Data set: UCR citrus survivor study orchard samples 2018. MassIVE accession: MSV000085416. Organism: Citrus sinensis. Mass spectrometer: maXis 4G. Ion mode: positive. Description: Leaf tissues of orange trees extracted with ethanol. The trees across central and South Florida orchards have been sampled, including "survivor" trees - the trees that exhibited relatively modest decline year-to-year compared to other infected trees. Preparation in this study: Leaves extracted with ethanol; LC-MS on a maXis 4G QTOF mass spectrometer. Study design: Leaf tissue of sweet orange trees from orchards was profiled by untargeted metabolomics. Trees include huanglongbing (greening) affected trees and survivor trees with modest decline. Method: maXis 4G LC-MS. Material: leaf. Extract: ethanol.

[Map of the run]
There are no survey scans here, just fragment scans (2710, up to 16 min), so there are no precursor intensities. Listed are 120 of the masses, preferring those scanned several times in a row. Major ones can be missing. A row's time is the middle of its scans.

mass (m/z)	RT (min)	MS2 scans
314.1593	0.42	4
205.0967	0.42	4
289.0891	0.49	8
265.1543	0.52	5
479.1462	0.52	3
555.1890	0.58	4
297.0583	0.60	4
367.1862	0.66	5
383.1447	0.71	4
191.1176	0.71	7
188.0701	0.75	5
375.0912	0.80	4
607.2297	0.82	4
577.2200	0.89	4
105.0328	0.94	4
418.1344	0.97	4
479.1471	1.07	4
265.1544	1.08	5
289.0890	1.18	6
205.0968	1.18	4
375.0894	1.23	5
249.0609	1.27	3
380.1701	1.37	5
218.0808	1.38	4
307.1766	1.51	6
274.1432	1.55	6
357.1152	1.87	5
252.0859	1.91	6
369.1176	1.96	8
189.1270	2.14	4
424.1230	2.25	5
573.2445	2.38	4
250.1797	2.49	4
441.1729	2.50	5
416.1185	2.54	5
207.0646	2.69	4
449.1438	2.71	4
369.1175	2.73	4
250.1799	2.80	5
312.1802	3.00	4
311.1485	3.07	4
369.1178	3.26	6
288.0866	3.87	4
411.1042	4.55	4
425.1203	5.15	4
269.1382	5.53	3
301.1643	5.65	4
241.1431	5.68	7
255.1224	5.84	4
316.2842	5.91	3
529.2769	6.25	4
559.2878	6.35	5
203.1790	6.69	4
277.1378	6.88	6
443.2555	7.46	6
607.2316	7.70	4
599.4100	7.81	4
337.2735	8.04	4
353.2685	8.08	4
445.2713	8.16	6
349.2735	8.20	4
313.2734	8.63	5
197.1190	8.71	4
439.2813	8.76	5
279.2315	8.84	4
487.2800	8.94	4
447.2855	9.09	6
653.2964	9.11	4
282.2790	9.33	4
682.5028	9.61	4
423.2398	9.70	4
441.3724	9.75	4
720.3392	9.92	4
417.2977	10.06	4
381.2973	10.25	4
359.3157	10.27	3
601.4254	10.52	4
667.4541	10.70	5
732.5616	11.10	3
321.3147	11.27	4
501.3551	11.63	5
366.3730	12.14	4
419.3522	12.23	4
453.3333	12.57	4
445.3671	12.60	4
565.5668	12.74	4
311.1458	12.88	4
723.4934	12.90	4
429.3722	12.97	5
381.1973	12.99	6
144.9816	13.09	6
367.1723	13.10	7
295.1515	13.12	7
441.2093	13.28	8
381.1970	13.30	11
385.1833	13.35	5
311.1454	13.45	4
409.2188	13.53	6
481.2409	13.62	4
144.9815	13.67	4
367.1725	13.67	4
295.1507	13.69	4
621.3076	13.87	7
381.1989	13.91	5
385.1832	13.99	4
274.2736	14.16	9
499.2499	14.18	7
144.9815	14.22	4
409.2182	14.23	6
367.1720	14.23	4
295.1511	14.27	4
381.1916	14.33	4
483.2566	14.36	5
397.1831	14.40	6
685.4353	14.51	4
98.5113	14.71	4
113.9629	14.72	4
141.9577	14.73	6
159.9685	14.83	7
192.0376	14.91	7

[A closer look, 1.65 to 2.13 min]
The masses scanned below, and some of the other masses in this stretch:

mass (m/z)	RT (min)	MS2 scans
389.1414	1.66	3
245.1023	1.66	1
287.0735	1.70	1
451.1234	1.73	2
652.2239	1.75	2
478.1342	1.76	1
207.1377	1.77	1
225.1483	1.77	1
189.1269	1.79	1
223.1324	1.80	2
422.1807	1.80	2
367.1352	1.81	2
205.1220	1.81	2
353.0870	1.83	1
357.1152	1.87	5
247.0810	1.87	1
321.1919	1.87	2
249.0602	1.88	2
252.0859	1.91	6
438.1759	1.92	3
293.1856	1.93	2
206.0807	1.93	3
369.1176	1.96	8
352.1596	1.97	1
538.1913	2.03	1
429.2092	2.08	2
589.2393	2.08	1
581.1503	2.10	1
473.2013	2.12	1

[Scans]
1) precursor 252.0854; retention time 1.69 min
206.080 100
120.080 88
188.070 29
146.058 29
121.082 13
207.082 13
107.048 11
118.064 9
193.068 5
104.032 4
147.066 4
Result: Fragments: 206.080 C11H12NO3+, 188.070 C11H10NO2+, 120.080 C8H10N+. Likely n-carboxyacetyl-d-phenylalanine, O=C(O)CC(=O)NC(Cc1ccccc1)C(=O)O (C12H13NO5, [M+H]+).
Possible structures for C12H13NO5 [M+H]+ (probability): n-carboxyacetyl-d-phenylalanine, O=C(O)CC(=O)NC(Cc1ccccc1)C(=O)O, p=72%; none of these, p=28%

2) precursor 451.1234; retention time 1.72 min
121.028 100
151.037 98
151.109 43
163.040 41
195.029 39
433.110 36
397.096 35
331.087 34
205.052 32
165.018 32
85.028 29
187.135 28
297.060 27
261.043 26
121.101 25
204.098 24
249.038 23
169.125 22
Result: Assigned ions: 433.110 C21H21O10+, 195.029 C9H7O5+, 165.018 C8H5O4+, 121.028 C7H5O2+. Ion formula C21H23O11+; adduct and structure open.

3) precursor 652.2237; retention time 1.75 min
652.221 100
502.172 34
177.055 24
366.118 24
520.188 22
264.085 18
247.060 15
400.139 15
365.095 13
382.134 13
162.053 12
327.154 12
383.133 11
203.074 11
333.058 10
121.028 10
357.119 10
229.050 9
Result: C30H38NO15+; most likely C30H37NO15 as [M+H]+. No structure assigned. A better scan would help confirm this.

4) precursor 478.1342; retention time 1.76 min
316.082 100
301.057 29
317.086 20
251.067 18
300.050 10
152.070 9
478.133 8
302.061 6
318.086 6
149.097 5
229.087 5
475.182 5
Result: Assigned ions: 316.082 C16H14NO6+, 300.050 C15H10NO6+, 152.070 C8H10NO2+. Best ion formula, uncertain: C22H24NO11+.

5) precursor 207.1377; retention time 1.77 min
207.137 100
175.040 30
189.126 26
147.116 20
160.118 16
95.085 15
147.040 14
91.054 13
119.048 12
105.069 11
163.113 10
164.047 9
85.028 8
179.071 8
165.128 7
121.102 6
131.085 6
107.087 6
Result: Ion formula C13H19O2+; adduct and structure open. A better scan would help confirm this.

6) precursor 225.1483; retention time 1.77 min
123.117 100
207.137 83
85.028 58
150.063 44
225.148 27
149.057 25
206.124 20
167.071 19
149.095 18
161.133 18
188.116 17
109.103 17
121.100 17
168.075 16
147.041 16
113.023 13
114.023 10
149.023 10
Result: Fragment formulas: 207.137 C13H19O2+, 167.071 C9H11O3+, 149.095 C10H13O+, 123.117 C9H15+, 121.100 C9H13+, 85.028 C4H5O2+. Ion formula C13H21O3+; adduct and structure open.
Possible structures for C13H20O3 [M+H]+ (probability): CC(=O)CC(=O)C1=C(C)CC(O)CC1(C)C, p=20%; CC1=CC(=O)C2(O)C(C)(C)CCCC2(C)O1 (in silico), p=3%; none of these, p=77%

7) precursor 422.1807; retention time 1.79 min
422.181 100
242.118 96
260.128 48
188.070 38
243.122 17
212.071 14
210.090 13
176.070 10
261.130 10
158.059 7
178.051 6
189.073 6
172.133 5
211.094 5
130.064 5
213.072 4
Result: Fragments: 260.128 C15H18NO3+, 242.118 C15H16NO2+, 212.071 C13H10NO2+, 210.090 C14H12NO+, 188.070 C11H10NO2+, 176.070 C10H10NO2+. C21H28NO8+; most likely C21H27NO8 as [M+H]+. No structure assigned.
Possible structures for C21H27NO8 [M+H]+ (probability): COc1c2c(nc3ccccc13)OC(C)(C)C(OC1OC(CO)C(O)C(O)C1O)C2 (in silico), p=12%; none of these, p=88%

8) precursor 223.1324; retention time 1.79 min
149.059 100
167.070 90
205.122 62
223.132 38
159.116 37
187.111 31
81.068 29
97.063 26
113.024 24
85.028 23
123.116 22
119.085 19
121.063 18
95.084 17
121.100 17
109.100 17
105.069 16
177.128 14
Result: Peaks explained: 205.122 C13H17O2+, 167.070 C9H11O3+, 149.059 C9H9O2+. Ion formula C13H19O3+; adduct and structure open.

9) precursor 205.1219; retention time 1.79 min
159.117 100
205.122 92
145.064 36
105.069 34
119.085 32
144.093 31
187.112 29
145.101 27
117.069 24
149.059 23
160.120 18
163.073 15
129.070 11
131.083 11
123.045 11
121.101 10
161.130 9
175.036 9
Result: Assigned product ions: 187.112 C13H15O+, 159.117 C12H15+, 145.101 C11H13+, 145.064 C10H9O+, 119.085 C9H11+, 105.069 C8H9+. Ion formula C13H17O2+; adduct and structure open.

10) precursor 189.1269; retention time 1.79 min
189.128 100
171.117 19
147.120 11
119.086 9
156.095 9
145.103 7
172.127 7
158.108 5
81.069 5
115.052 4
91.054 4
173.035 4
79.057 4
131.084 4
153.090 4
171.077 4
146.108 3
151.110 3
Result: Precursor loses H2O to 171.117. Small ions: 171.117 C13H15+, 91.054 C7H7+, 81.069 C6H9+.

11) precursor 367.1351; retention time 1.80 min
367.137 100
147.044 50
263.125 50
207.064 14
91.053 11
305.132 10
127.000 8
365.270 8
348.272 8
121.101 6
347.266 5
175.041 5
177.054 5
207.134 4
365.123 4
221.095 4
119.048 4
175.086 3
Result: Assigned product ions: 263.125 C13H20NaO4+, 207.064 C11H11O4+, 147.044 C9H7O2+, 127.000 C3H4NaO4+, 121.101 C9H13+, 91.053 C7H7+. C16H24NaO8+; most likely C16H24O8 as [M+Na]+. No structure assigned.

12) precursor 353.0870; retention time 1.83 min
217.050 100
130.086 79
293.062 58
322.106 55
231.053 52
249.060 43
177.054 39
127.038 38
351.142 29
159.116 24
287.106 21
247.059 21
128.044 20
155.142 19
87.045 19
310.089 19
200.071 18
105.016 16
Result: Precursor loses C6H8O6 to 177.054. Small ions: 159.116 C12H15+.

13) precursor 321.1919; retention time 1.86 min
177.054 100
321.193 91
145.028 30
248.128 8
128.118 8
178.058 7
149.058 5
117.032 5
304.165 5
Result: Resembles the [M+H]+ spectrum of Feruloyl agmatine (COc1cc(C=CC(=O)NCCCCN=C(N)N)ccc1O, m/z 307.1765); the precursor differs by +CH2. Ion C16H25N4O3+, neutral C16H24N4O3. Probably one more CH2 (methylated form or homolog); the site is not known. The formula is firmer than the structure.

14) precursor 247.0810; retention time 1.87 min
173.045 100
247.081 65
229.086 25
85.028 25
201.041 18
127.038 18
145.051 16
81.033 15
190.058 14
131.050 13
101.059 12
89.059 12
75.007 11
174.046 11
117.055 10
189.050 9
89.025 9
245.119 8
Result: Best ion formula, uncertain: C10H15O7+. A better scan would help confirm this.

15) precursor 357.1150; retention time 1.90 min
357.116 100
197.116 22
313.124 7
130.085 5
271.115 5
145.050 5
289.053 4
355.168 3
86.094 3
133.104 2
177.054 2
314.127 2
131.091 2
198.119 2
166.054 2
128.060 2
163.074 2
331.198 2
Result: Best ion formula, uncertain: C14H22NaO9+. A better scan would help confirm this.

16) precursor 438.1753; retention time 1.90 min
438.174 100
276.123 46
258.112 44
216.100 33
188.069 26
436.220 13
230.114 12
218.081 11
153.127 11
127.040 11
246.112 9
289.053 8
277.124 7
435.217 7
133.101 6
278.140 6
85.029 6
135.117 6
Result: Assigned ions: 276.123 C15H18NO4+, 258.112 C15H16NO3+. C21H28NO9+; most likely C21H27NO9 as [M+H]+. No structure assigned.

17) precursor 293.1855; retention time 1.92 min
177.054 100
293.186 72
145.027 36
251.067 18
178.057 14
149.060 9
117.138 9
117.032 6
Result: Fragment formulas: 177.054 C10H9O3+, 145.027 C9H5O2+. C16H25N2O3+; most likely C16H24N2O3 as [M+H]+. No structure assigned.
Possible structures for C16H24N2O3 [M+H]+ (probability): CNCCCCCNC(=O)C=Cc1ccc(O)c(OC)c1 (in silico), p=12%; COc1cc(C=CC(=O)NCCCCCCN)ccc1O (in silico), p=7%; none of these, p=81%

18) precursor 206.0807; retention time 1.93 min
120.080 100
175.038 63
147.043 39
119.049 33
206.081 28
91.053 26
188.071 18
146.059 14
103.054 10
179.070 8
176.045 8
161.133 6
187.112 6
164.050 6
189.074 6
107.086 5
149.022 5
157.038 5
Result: Fragments: 175.038 C10H7O3+, 147.043 C9H7O2+, 120.080 C8H10N+. Ion formula C11H12NO3+; adduct and structure open. Possibly formed in the source.

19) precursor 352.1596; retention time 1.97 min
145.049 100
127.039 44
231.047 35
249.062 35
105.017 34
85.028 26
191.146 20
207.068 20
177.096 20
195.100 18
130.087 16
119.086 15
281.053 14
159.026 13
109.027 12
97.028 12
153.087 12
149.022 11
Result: Fragment formulas: 145.049 C6H9O4+, 127.039 C6H7O3+, 105.017 C3H5O4+, 85.028 C4H5O2+. C14H26NO9+; most likely C14H22O9 as [M+NH4]+. No structure assigned.
Possible structures for C14H22O9 [M+NH4]+ (probability): CC(C)=CCOC1OC(COC(=O)CC(=O)O)C(O)C(O)C1O (in silico), p=8%; C=CC(C)(C)OC1OC(COC(=O)CC(=O)O)C(O)C(O)C1O (in silico), p=3%; none of these, p=89%

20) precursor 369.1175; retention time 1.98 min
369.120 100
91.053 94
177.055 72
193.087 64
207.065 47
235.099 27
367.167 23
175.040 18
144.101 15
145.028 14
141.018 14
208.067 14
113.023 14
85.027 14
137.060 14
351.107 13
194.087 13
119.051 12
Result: Precursor loses H2O to 351.107, C6H10O5 to 207.065. Small ions: 141.018 C6H5O4+, 113.023 C5H5O3+, 85.027 C4H5O2+.

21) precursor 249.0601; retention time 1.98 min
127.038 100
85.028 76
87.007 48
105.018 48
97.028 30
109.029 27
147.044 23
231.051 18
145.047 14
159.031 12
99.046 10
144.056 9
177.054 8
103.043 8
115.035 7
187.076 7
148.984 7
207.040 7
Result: Fragment formulas: 127.038 C6H7O3+, 85.028 C4H5O2+. Ion formula C9H13O8+; adduct and structure open. Possibly formed in the source.

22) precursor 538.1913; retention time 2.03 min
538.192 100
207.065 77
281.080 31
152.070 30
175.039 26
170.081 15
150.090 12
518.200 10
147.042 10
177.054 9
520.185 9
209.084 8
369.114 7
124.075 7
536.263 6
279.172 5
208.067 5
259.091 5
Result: Assigned product ions: 281.080 C17H13O4+, 207.065 C11H11O4+. C25H32NO12+; most likely C25H31NO12 as [M+H]+. No structure assigned.
Possible structures for C25H31NO12 [M+H]+ (probability): COc1cc(C=CC(=O)OCC2OC(OCc3cnc(C)c(O)c3CO)C(O)C(O)C2O)cc(OC)c1O (in silico), p=18%; none of these, p=82%

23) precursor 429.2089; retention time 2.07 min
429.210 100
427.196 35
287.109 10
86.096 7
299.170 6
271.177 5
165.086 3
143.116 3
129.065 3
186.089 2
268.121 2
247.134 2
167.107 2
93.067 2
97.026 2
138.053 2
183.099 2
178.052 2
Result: Small ions: 167.107 C10H15O2+, 129.065 C5H9N2O2+, 86.096 C5H12N+.

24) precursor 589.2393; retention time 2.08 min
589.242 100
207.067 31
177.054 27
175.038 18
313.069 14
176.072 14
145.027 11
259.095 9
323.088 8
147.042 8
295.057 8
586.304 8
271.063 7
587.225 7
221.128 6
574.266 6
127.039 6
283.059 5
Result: Small ions: 127.039 C6H7O3+.

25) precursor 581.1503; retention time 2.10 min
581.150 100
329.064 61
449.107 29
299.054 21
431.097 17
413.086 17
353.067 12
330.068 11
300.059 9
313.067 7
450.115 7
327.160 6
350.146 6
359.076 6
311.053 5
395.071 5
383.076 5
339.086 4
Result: Fragments: 449.107 C21H21O11+, 329.064 C17H13O7+, 299.054 C16H11O6+. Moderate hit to 2''-O-beta-D-Xylopyranosylorientin, O=c1cc(-c2ccc(O)c(O)c2)oc2c(C3OC(CO)C(O)C(O)C3OC3OCC(O)C(O)C3O)c(O)cc(O)c12; C26H28O15 as [M+H]+. The formula is firmer than the structure.

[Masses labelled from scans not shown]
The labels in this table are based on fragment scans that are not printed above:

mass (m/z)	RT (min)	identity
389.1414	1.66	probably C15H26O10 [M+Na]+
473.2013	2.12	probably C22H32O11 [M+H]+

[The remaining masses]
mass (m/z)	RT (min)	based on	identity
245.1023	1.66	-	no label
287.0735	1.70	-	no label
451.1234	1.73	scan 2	probably C21H23O11+
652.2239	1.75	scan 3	probably C30H37NO15 [M+H]+
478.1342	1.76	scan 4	tentatively C22H24NO11+
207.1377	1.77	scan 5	probably C13H19O2+
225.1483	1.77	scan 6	C13H21O3+
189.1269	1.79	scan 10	no label
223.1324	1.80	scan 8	C13H19O3+
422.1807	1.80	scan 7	probably C21H27NO8 [M+H]+
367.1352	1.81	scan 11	probably C16H24O8 [M+Na]+
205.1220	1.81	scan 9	C13H17O2+
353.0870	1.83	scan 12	no label
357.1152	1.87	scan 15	tentatively C14H22NaO9+
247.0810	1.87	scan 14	tentatively C10H15O7+
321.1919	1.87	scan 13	probably C16H24N4O3 [M+H]+
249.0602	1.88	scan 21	C9H13O8+
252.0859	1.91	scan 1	likely n-carboxyacetyl-d-phenylalanine, C12H13NO5 [M+H]+
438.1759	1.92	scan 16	probably C21H27NO9 [M+H]+
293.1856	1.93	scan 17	probably C16H24N2O3 [M+H]+
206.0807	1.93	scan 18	C11H12NO3+
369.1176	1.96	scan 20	no label
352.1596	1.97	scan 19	probably C14H22O9 [M+NH4]+
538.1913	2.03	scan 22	probably C25H31NO12 [M+H]+
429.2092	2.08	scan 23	no label
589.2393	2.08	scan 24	no label
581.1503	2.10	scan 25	tentatively 2''-O-beta-D-Xylopyranosylorientin or an isomer, C26H28O15 [M+H]+